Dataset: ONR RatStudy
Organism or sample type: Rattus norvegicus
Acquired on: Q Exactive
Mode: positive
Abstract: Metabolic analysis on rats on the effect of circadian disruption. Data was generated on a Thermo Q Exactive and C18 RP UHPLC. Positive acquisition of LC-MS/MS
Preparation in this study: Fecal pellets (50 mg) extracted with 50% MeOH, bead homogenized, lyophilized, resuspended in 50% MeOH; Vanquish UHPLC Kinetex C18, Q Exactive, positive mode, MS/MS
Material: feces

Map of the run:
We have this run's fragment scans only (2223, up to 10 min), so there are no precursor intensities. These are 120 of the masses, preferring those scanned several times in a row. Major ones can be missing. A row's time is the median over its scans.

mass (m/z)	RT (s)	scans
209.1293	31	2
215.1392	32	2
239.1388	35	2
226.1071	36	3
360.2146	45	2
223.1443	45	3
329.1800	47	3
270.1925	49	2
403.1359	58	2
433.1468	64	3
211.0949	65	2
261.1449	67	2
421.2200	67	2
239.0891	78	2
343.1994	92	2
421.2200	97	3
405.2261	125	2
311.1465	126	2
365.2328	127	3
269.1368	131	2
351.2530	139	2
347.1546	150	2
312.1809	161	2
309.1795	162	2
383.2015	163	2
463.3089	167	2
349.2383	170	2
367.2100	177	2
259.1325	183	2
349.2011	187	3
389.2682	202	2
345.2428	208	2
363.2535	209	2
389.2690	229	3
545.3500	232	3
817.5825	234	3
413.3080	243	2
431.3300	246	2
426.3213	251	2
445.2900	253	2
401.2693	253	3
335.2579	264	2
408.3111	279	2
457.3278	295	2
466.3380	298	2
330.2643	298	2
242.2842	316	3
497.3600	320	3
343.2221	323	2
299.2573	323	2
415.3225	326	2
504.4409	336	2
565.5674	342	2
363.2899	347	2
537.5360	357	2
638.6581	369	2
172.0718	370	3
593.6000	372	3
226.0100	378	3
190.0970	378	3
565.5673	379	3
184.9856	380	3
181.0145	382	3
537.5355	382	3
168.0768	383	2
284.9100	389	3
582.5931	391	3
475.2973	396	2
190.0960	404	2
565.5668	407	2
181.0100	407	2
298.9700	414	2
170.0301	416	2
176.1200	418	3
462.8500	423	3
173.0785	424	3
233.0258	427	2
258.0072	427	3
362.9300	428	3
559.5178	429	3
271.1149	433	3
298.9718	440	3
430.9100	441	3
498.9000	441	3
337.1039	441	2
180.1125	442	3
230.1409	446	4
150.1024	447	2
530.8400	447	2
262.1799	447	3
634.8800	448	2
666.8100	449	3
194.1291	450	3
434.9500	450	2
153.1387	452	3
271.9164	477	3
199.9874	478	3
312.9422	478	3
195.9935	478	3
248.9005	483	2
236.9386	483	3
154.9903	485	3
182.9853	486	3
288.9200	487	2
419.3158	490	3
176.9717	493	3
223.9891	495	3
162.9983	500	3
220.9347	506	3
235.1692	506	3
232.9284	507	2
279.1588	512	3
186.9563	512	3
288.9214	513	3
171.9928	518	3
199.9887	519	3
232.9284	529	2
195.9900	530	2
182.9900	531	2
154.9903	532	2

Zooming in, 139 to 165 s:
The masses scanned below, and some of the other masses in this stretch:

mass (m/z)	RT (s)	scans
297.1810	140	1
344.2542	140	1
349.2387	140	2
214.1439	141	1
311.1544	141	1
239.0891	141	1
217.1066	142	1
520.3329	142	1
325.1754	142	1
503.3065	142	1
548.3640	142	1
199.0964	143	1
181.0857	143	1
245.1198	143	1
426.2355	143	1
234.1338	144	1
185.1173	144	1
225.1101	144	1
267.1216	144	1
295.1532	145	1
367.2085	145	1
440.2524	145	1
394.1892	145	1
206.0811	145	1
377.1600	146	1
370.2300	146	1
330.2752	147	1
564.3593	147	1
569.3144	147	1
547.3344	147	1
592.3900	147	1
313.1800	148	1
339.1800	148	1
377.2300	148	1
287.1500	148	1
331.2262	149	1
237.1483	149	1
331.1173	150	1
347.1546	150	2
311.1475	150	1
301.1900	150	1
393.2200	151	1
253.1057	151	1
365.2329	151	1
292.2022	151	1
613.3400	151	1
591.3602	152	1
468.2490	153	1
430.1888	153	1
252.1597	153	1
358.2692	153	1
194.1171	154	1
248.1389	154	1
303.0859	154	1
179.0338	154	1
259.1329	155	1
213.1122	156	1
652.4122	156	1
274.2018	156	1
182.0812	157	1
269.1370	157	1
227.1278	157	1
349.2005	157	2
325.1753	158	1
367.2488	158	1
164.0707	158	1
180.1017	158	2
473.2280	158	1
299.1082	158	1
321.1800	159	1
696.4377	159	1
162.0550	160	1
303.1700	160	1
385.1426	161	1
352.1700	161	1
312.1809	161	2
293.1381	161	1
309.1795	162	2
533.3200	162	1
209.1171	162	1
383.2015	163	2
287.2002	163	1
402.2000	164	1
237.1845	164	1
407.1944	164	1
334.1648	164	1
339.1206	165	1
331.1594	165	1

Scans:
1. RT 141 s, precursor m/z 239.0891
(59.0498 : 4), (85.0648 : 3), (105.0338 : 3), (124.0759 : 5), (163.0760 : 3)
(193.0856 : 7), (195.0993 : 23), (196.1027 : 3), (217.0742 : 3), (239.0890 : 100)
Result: Ion C10H16NaO5+, likely [M+Na]+ of C10H16O5; structure open. Confidence 0.90.
Assigned peaks:
  59.0498 C3H7O+
  85.0648 C5H9O+
  105.0338 C7H5O+
  163.0760 C10H11O2+
  195.0993 C9H16NaO3+
  239.0890 C10H16NaO5+ precursor

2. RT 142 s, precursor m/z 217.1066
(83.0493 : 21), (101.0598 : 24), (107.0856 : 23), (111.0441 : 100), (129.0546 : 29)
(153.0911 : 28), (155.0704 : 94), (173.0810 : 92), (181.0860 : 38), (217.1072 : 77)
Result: [M+H]+ of C10H16O5; a weak lead is Lactone G (AA-DEG), O=C1CCCCC(=O)OCCOCCO1 or something close to it. Confidence 0.60.
Candidates for C10H16O5 [M+H]+, with the chance of each:
  Lactone G (AA-DEG), O=C1CCCCC(=O)OCCOCCO1, p=0.48
  other, p=0.52
Assigned peaks:
  83.0493 C5H7O+
  101.0598 C5H9O2+
  107.0856 C8H11+
  111.0441 C6H7O2+
  129.0546 C6H9O3+
  153.0911 C9H13O2+
  155.0704 C8H11O3+
  173.0810 C8H13O4+
  181.0860 C10H13O3+
  217.1072 C10H17O5+ precursor

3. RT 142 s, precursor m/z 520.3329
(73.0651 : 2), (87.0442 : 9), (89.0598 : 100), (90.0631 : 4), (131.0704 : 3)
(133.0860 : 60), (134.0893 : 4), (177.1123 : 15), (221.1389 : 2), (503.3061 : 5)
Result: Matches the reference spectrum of undecaethylene glycol. Formula C22H46O12, ion [M+NH4]+, structure OCCOCCOCCOCCOCCOCCOCCOCCOCCOCCOCCO. Regioisomers cannot be ruled out by MS2.
Assigned peaks:
  73.0651 C4H9O+
  87.0442 C4H7O2+
  89.0598 C4H9O2+
  131.0704 C6H11O3+
  133.0860 C6H13O3+
  177.1123 C8H17O4+
  221.1389 C10H21O5+
  503.3061 C22H47O12+

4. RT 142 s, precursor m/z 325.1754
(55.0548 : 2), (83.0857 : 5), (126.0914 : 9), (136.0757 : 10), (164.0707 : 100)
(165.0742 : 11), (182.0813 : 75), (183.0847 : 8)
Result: Best ion formula, uncertain: C16H25N2O5+. The call may need more than this one scan. Confidence 0.72.
Assigned peaks:
  83.0857 C6H11+
  126.0914 C7H12NO+
  136.0757 C8H10NO+
  164.0707 C9H10NO2+
  182.0813 C9H12NO3+

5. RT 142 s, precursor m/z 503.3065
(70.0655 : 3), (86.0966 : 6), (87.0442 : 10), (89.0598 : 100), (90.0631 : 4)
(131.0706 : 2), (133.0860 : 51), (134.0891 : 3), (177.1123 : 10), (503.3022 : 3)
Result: Comes out with scan 3, and together they fit one molecule, C22H46O12, as [M+NH4]+ there and [M+H]+ here. [M+H]+ of undecaethylene glycol (C22H46O12); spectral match. O(CCOCCOCCOCCOCCO)CCOCCOCCOCCOCCOCCO.
Assigned peaks:
  87.0442 C4H7O2+
  89.0598 C4H9O2+
  131.0706 C6H11O3+
  133.0860 C6H13O3+
  177.1123 C8H17O4+
  503.3022 C22H47O12+ precursor

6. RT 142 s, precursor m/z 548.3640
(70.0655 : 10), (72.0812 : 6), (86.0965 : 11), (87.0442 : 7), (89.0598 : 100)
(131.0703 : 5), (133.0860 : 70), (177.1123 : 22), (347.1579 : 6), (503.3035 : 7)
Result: Best ion formula, uncertain: C24H54NO12+. Confidence 0.66.
Assigned peaks:
  70.0655 C4H8N+
  72.0812 C4H10N+
  86.0965 C5H12N+
  87.0442 C4H7O2+
  89.0598 C4H9O2+
  131.0703 C6H11O3+
  133.0860 C6H13O3+
  177.1123 C8H17O4+
  503.3035 C22H47O12+

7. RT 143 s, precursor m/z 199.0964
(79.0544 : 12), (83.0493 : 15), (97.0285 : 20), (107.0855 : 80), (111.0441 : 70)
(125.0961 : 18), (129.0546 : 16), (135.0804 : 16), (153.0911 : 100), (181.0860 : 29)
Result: Ion formula C10H15O4+; adduct and structure open. Confidence 1.00.
Assigned peaks:
  79.0544 C6H7+
  83.0493 C5H7O+
  97.0285 C5H5O2+
  107.0855 C8H11+
  111.0441 C6H7O2+
  125.0961 C8H13O+
  129.0546 C6H9O3+
  135.0804 C9H11O+
  153.0911 C9H13O2+
  181.0860 C10H13O3+

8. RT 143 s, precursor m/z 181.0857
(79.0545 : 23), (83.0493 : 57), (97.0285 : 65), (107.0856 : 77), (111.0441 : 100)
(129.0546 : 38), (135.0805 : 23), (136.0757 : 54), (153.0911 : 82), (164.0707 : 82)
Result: Best ion formula, uncertain: C10H13O3+. Confidence 0.73.
Assigned peaks:
  79.0545 C6H7+
  83.0493 C5H7O+
  97.0285 C5H5O2+
  107.0856 C8H11+
  111.0441 C6H7O2+
  129.0546 C6H9O3+
  135.0805 C9H11O+
  153.0911 C9H13O2+

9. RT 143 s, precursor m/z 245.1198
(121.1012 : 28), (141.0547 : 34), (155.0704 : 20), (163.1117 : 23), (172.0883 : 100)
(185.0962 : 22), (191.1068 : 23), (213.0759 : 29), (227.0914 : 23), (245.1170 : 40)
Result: Best ion formula, uncertain: C15H17O3+. Confidence 0.87.
Assigned peaks:
  121.1012 C9H13+
  141.0547 C7H9O3+
  155.0704 C8H11O3+
  163.1117 C11H15O+
  172.0883 C12H12O+•
  185.0962 C13H13O+
  191.1068 C12H15O2+
  245.1170 C15H17O3+ precursor

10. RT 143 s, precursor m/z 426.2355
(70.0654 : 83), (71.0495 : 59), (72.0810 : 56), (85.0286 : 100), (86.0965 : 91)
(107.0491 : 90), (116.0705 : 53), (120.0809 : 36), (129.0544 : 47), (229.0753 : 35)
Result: Small ions: 120.0809 C8H10N+, 116.0705 C5H10NO2+, 86.0965 C5H12N+, 85.0286 C4H5O2+, 72.0810 C4H10N+, 71.0495 C4H7O+, 70.0654 C4H8N+. Commonly read as 120.0809 (phenylalanine immonium), 86.0965 (leucine or isoleucine immonium), 70.0654 (proline immonium), though other structures fit. Formula: undetermined. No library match.

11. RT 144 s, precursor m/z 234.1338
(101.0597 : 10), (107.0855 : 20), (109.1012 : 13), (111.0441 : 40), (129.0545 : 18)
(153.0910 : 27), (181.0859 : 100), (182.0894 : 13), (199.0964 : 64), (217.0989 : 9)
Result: Appears at about the same time as scan 1, and together they fit one molecule, C10H16O5, as [M+Na]+ there and [M+NH4]+ here. That would make the ion C10H20NO5+.
Assigned peaks:
  101.0597 C5H9O2+
  107.0855 C8H11+
  109.1012 C8H13+
  111.0441 C6H7O2+
  129.0545 C6H9O3+
  153.0910 C9H13O2+
  181.0859 C10H13O3+
  199.0964 C10H15O4+

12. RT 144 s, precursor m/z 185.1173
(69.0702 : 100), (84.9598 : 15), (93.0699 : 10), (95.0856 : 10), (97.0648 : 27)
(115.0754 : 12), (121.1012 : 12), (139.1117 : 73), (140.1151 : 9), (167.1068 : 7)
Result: Ion C10H17O3+, likely [M+H]+ of C10H16O3; structure open. Confidence 0.71.
Assigned peaks:
  69.0702 C5H9+
  93.0699 C7H9+
  95.0856 C7H11+
  97.0648 C6H9O+
  115.0754 C6H11O2+
  121.1012 C9H13+
  139.1117 C9H15O+
  167.1068 C10H15O2+

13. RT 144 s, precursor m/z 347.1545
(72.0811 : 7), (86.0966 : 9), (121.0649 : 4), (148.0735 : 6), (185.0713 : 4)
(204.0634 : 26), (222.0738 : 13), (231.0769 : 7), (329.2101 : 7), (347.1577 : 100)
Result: Small ions: 86.0966 C5H12N+, 72.0811 C4H10N+. Commonly read as 86.0966 (leucine or isoleucine immonium), though other structures fit. Formula: undetermined. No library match.

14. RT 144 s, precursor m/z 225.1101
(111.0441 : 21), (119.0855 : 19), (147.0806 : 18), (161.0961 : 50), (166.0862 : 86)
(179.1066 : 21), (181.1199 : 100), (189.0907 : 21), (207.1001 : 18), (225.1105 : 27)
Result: Best ion formula, uncertain: C10H18NaO4+. The call may need more than this one scan.

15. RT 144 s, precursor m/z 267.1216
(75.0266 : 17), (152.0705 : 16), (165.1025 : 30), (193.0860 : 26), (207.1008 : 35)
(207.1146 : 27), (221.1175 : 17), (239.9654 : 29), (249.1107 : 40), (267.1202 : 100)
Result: Precursor loses H2O to 249.1107, CH2O2 to 221.1175, C2H4O2 to 207.1008. Formula: undetermined. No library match.

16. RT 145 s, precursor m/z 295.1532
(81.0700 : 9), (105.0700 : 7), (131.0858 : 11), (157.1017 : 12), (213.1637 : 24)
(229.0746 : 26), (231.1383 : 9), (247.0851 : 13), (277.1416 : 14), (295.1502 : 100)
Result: Precursor loses H2O to 277.1416, CH2O2 + H2O to 231.1383. Small ions: 157.1017 C12H13+, 131.0858 C10H11+, 105.0700 C8H9+, 81.0700 C6H9+. Formula: undetermined. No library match.

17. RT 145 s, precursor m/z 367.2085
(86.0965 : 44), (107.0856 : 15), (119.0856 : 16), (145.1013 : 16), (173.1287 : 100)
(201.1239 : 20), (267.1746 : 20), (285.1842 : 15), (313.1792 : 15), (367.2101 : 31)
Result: Small ions: 145.1013 C11H13+, 119.0856 C9H11+, 107.0856 C8H11+, 86.0965 C5H12N+. Commonly read as 86.0965 (leucine or isoleucine immonium), though other structures fit. Formula: undetermined. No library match.

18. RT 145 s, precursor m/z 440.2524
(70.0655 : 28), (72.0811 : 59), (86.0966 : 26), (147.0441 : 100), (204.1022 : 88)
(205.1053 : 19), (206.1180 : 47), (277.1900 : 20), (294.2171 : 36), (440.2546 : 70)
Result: Ion C25H34N3O4+, likely [M+H]+ of C25H33N3O4; structure open. Confidence 0.95.
Candidates for C25H33N3O4 [M+H]+, with the chance of each:
  O=C(C=Cc1ccc(O)cc1)NCCCCNCCCNC(=O)CCc1ccc(O)cc1 (in silico), p=0.14
  other, p=0.86
Assigned peaks:
  70.0655 C4H8N+
  72.0811 C4H10N+
  86.0966 C5H12N+
  147.0441 C9H7O2+
  204.1022 C12H14NO2+
  206.1180 C12H16NO2+
  277.1900 C16H25N2O2+
  294.2171 C16H28N3O2+
  440.2546 C25H34N3O4+ precursor

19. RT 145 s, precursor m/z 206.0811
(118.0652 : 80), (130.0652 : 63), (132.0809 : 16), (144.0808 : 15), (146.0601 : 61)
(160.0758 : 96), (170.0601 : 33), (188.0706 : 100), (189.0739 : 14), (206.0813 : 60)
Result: [M+H]+, C11H11NO3, O=C(O)C(O)Cc1c[nH]c2ccccc12, Indolelactic acid [level 2].
Assigned peaks:
  118.0652 C8H8N+
  130.0652 C9H8N+ indolylmethyl (quinolinium)
  132.0809 C9H10N+
  144.0808 C10H10N+
  146.0601 C9H8NO+
  160.0758 C10H10NO+
  170.0601 C11H8NO+
  188.0706 C11H10NO2+
  206.0813 C11H12NO3+ precursor

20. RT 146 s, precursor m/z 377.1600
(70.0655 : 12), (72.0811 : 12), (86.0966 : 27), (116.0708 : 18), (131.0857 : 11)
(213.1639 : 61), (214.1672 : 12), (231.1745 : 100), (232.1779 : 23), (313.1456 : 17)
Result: Precursor loses CH2O2 + H2O to 313.1456. Small ions: 131.0857 C10H11+, 116.0708 C5H10NO2+, 86.0966 C5H12N+, 72.0811 C4H10N+, 70.0655 C4H8N+. Commonly read as 86.0966 (leucine or isoleucine immonium), though other structures fit. Formula: undetermined. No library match.

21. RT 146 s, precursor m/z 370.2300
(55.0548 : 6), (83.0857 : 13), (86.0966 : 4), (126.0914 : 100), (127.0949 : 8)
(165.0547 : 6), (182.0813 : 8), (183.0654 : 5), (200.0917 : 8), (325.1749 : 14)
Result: Small ions: 83.0857 C6H11+, 55.0548 C4H7+. Formula: undetermined. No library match.

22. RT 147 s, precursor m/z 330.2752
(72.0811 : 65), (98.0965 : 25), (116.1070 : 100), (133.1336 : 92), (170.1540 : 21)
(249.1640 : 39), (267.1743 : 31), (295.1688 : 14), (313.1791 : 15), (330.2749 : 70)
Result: Ion C17H36N3O3+, likely [M+H]+ of C17H35N3O3; structure open. Confidence 0.76.
Assigned peaks:
  72.0811 C4H10N+
  98.0965 C6H12N+
  116.1070 C6H14NO+
  133.1336 C6H17N2O+
  170.1540 C10H20NO+
  330.2749 C17H36N3O3+ precursor

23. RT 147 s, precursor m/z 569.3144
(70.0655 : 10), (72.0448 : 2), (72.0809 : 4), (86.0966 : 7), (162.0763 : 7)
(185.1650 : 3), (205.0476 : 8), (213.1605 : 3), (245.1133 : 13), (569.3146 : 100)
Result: Small ions: 86.0966 C5H12N+, 72.0809 C4H10N+, 72.0448 C3H6NO+, 70.0655 C4H8N+. Commonly read as 86.0966 (leucine or isoleucine immonium), 70.0655 (proline immonium), though other structures fit. Formula: undetermined. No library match.

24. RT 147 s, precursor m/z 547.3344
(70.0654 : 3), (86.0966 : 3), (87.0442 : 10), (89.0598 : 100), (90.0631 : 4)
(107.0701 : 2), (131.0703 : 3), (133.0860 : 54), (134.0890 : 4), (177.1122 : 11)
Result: Likely dodecaethylene glycol, OCCOCCOCCOCCOCCOCCOCCOCCOCCOCCOCCOCCO (C24H50O13, [M+H]+). Confidence 0.84. Likely class: Organooxygen compounds.
Candidates for C24H50O13 [M+H]+, with the chance of each:
  dodecaethylene glycol, OCCOCCOCCOCCOCCOCCOCCOCCOCCOCCOCCOCCO, p=0.84
  other, p=0.16
Assigned peaks:
  87.0442 C4H7O2+
  89.0598 C4H9O2+
  133.0860 C6H13O3+
  177.1122 C8H17O4+

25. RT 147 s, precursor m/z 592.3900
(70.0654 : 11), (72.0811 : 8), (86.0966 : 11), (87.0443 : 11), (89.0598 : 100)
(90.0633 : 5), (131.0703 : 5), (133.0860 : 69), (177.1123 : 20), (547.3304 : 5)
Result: Ion C26H58NO13+, likely [M+NH4]+ of C26H54O13; structure open. Confidence 0.80.
Candidates for C26H54O13 [M+NH4]+, with the chance of each:
  CCOCCOCCOCCOCCOCCOCCOCCOCCOCCOCCOCCOCCO, p=0.16
  OCCOCCOCCOCCOCCOCCCCOCCOCCOCCOCCOCCOCCO, p=0.09
  other, p=0.75
Assigned peaks:
  87.0443 C4H7O2+
  89.0598 C4H9O2+
  131.0703 C6H11O3+
  133.0860 C6H13O3+
  177.1123 C8H17O4+
  547.3304 C24H51O13+

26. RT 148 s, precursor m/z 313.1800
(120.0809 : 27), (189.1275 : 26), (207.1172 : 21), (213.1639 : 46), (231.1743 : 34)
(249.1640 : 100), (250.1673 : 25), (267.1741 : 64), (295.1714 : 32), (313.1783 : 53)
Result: The ion is best explained as C20H25O3+.
Assigned peaks:
  189.1275 C13H17O+
  207.1172 C16H15+
  213.1639 C16H21+
  231.1743 C16H23O+
  249.1640 C19H21+
  267.1741 C19H23O+
  295.1714 C20H23O2+
  313.1783 C20H25O3+ precursor

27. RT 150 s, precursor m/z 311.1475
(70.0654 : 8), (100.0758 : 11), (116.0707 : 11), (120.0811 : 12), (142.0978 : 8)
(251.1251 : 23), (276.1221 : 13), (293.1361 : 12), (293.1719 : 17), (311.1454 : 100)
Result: Precursor loses H2O to 293.1361. Small ions: 120.0811 C8H10N+, 116.0707 C5H10NO2+, 70.0654 C4H8N+. Commonly read as 120.0811 (phenylalanine immonium), 70.0654 (proline immonium), though other structures fit. Formula: undetermined. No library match.

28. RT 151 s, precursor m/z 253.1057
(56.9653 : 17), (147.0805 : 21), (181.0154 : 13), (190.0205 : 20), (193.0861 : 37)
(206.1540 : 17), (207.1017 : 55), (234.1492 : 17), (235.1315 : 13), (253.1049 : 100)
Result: Best ion formula, uncertain: C11H18NaO5+. This ion alone may not settle the call.

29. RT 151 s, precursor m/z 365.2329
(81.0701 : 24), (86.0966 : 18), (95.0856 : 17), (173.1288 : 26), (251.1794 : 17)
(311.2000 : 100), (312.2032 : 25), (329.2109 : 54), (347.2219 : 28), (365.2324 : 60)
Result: Precursor loses H2O to 347.2219, 2 H2O to 329.2109, 3 H2O to 311.2000. Small ions: 95.0856 C7H11+, 86.0966 C5H12N+, 81.0701 C6H9+. Commonly read as 86.0966 (leucine or isoleucine immonium), though other structures fit. Formula: undetermined. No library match.

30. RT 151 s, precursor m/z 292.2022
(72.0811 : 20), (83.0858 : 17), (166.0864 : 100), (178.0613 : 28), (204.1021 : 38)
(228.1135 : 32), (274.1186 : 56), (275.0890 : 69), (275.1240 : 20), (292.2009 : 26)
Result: Ion C16H26N3O2+, likely [M+H]+ of C16H25N3O2; structure open. This scan alone may not settle the call. Confidence 0.89.
Candidates for C16H25N3O2 [M+H]+, with the chance of each:
  NCCCCNCCCNC(=O)C=Cc1ccc(O)cc1 (in silico), p=0.16
  p-Coumaroyl spermidine, NCCCNCCCCNC(=O)C=Cc1ccc(O)cc1, p=0.11
  other, p=0.73
Assigned peaks:
  72.0811 C4H10N+
  83.0858 C6H11+
  166.0864 C9H12NO2+
  178.0613 C8H8N3O2+
  204.1021 C12H14NO2+
  292.2009 C16H26N3O2+ precursor

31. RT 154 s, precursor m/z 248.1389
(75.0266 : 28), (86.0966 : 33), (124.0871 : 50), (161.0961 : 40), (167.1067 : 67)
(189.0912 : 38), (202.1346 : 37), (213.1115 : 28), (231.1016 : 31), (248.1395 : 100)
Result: Ion C13H18N3O2+, likely [M+H]+ of C13H17N3O2; structure open. Confidence 0.94. Likely class: Carboxylic acids and derivatives.
Candidates for C13H17N3O2 [M+H]+, with the chance of each:
  2-(1H-benzimidazol-2-ylamino)-3-methylpentanoic acid, CCC(C)C(Nc1nc2ccccc2[nH]1)C(=O)O, p=0.15
  2-(1H-benzimidazol-2-ylamino)-4-methylpentanoic acid, CC(C)CC(Nc1nc2ccccc2[nH]1)C(=O)O, p=0.09
  other, p=0.76
Assigned peaks:
  86.0966 C5H12N+
  124.0871 C6H10N3+
  161.0961 C11H13O+
  167.1067 C10H15O2+
  189.0912 C12H13O2+
  202.1346 C12H16N3+
  248.1395 C13H18N3O2+ precursor

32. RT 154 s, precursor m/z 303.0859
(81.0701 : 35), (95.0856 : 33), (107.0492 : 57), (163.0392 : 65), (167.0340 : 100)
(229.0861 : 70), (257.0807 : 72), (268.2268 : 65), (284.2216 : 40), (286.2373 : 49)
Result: Ion formula C16H15O6+; adduct and structure open. Confidence 1.00.
Assigned peaks:
  81.0701 C6H9+
  107.0492 C7H7O+
  163.0392 C9H7O3+
  167.0340 C8H7O4+
  229.0861 C14H13O3+
  257.0807 C15H13O4+

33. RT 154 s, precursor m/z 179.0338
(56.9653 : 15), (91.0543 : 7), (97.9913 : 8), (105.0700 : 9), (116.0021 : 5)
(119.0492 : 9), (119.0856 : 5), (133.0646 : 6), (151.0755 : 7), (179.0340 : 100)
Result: Small ions: 91.0543 C7H7+. Commonly read as 91.0543 (benzyl or tropylium), though other structures fit. Formula: undetermined. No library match.

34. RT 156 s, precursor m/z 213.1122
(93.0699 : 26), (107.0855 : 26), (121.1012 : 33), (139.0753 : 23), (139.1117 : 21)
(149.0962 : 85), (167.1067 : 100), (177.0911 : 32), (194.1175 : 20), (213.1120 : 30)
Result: Ion formula C11H17O4+; adduct and structure open. Confidence 1.00.
Assigned peaks:
  93.0699 C7H9+
  107.0855 C8H11+
  121.1012 C9H13+
  139.0753 C8H11O2+
  139.1117 C9H15O+
  149.0962 C10H13O+
  167.1067 C10H15O2+
  177.0911 C11H13O2+
  213.1120 C11H17O4+ precursor

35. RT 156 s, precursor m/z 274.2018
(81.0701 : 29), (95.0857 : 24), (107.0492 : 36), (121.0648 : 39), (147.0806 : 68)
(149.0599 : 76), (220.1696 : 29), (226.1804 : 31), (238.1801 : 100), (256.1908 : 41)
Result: Ion C14H28NO4+, likely [M+H]+ of C14H27NO4; structure open. Confidence 0.77.
Assigned peaks:
  81.0701 C6H9+
  95.0857 C7H11+
  107.0492 C7H7O+
  121.0648 C8H9O+
  147.0806 C10H11O+
  149.0599 C9H9O2+
  220.1696 C14H22NO+
  226.1804 C13H24NO2+
  238.1801 C14H24NO2+
  256.1908 C14H26NO3+

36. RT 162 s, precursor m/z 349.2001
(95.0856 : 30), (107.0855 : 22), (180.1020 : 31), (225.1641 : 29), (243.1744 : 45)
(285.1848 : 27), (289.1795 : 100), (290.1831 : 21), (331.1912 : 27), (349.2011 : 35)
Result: Precursor loses H2O to 331.1912, C2H4O2 to 289.1795, CH2O2 + H2O to 285.1848. Small ions: 107.0855 C8H11+, 95.0856 C7H11+. Formula: undetermined. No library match.

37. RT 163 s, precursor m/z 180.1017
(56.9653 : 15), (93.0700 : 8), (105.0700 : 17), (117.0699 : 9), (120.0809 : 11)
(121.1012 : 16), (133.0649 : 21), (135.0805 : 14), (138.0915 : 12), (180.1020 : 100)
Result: Ion C10H14NO2+, likely [M+H]+ of C10H13NO2; structure open. Confidence 0.71.
Assigned peaks:
  93.0700 C7H9+
  105.0700 C8H9+
  117.0699 C9H9+
  120.0809 C8H10N+
  121.1012 C9H13+
  133.0649 C9H9O+
  135.0805 C9H11O+
  138.0915 C8H12NO+
  180.1020 C10H14NO2+ precursor

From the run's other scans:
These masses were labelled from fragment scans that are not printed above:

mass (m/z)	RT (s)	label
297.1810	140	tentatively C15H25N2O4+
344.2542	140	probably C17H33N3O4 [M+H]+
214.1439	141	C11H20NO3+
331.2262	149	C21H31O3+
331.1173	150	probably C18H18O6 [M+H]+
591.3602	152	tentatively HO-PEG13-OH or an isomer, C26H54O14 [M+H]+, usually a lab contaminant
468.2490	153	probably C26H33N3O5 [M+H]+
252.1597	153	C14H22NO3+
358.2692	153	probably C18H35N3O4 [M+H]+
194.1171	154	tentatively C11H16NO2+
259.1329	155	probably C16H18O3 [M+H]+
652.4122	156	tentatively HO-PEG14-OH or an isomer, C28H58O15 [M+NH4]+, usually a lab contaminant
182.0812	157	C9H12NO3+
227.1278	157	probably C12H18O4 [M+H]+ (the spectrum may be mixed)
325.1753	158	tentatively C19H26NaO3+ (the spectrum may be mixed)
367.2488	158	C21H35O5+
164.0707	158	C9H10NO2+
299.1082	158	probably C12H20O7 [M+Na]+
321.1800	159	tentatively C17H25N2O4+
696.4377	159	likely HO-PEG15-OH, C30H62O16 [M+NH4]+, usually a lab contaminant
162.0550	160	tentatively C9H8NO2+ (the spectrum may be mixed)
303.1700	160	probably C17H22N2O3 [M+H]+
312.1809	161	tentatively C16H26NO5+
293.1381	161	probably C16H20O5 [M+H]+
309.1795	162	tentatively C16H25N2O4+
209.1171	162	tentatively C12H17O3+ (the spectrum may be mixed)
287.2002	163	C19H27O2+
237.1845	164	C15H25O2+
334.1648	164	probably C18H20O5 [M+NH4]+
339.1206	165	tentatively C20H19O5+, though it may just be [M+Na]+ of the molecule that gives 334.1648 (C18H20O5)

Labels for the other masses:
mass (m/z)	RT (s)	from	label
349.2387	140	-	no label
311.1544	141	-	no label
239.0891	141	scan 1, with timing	probably [M+Na]+ of the molecule that gives 234.1338 (C10H16O5)
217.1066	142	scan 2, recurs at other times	tentatively Lactone G (AA-DEG) or an isomer, C10H16O5 [M+H]+, usually a lab contaminant (perhaps background, or a peak's tail)
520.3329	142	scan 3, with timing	probably [M+NH4]+ of the molecule that gives 503.3065 (putatively undecaethylene glycol), usually a lab contaminant
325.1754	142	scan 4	tentatively C16H25N2O5+
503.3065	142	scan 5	putatively undecaethylene glycol, C22H46O12 [M+H]+, usually a lab contaminant
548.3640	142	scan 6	tentatively C24H54NO12+, in a PEG-type series, so probably a contaminant
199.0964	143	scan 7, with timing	probably [M+H-H2O]+ of the molecule that gives 234.1338 (C10H16O5)
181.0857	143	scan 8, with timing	probably [M+H-2H2O]+ of the molecule that gives 234.1338 (C10H16O5)
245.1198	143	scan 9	tentatively C15H17O3+
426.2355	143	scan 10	no label
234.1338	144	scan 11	probably C10H16O5 [M+NH4]+
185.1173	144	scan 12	probably C10H16O3 [M+H]+
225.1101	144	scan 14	tentatively C10H18NaO4+
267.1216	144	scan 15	no label
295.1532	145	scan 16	no label
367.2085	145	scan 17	no label
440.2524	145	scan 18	probably C25H33N3O4 [M+H]+
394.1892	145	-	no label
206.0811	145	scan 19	putatively Indolelactic acid, C11H11NO3 [M+H]+
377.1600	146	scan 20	no label
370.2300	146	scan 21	no label
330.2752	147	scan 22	probably C17H35N3O3 [M+H]+
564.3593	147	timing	probably [M+NH4]+ of the molecule that gives 547.3344 (likely dodecaethylene glycol), usually a lab contaminant
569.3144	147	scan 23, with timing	probably [M+Na]+ of the molecule that gives 547.3344 (likely dodecaethylene glycol), usually a lab contaminant
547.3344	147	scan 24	likely dodecaethylene glycol, C24H50O13 [M+H]+, usually a lab contaminant
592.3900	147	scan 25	probably C26H54O13 [M+NH4]+, in a PEG-type series, so probably a contaminant
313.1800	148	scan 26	C20H25O3+
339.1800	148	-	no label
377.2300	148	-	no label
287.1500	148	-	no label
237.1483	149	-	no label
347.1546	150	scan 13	no label
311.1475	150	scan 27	no label
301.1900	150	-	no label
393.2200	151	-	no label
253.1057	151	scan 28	tentatively C11H18NaO5+
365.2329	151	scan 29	no label
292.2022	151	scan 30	probably C16H25N3O2 [M+H]+
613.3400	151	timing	probably [M+Na]+ of the molecule that gives 591.3602 (tentatively HO-PEG13-OH or an isomer), usually a lab contaminant
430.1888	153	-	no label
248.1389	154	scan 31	probably C13H17N3O2 [M+H]+
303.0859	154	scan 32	C16H15O6+
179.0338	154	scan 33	no label
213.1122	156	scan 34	C11H17O4+
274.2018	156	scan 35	probably C14H27NO4 [M+H]+
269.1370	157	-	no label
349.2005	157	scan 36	no label
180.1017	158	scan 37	probably C10H13NO2 [M+H]+
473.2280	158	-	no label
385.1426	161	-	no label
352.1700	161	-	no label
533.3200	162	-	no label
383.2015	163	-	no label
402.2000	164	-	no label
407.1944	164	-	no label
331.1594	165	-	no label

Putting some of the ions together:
- At 142 s, 2 masses probably come from one molecule, putatively undecaethylene glycol (C22H46O12), usually a lab contaminant: 503.3065 [M+H]+ and 520.3329 [M+NH4]+.
- At 144 s, 4 masses probably come from one molecule, C10H16O5: 234.1338 [M+NH4]+, 239.0891 [M+Na]+, 199.0964 [M+H-H2O]+ and 181.0857 [M+H-2H2O]+.
- At 147 s, 3 masses probably come from one molecule, likely dodecaethylene glycol (C24H50O13), usually a lab contaminant: 547.3344 [M+H]+, 569.3144 [M+Na]+ and 564.3593 [M+NH4]+.
- At 152 s, 2 masses probably come from one molecule, tentatively HO-PEG13-OH or an isomer (C26H54O14), usually a lab contaminant: 591.3602 [M+H]+ and 613.3400 [M+Na]+.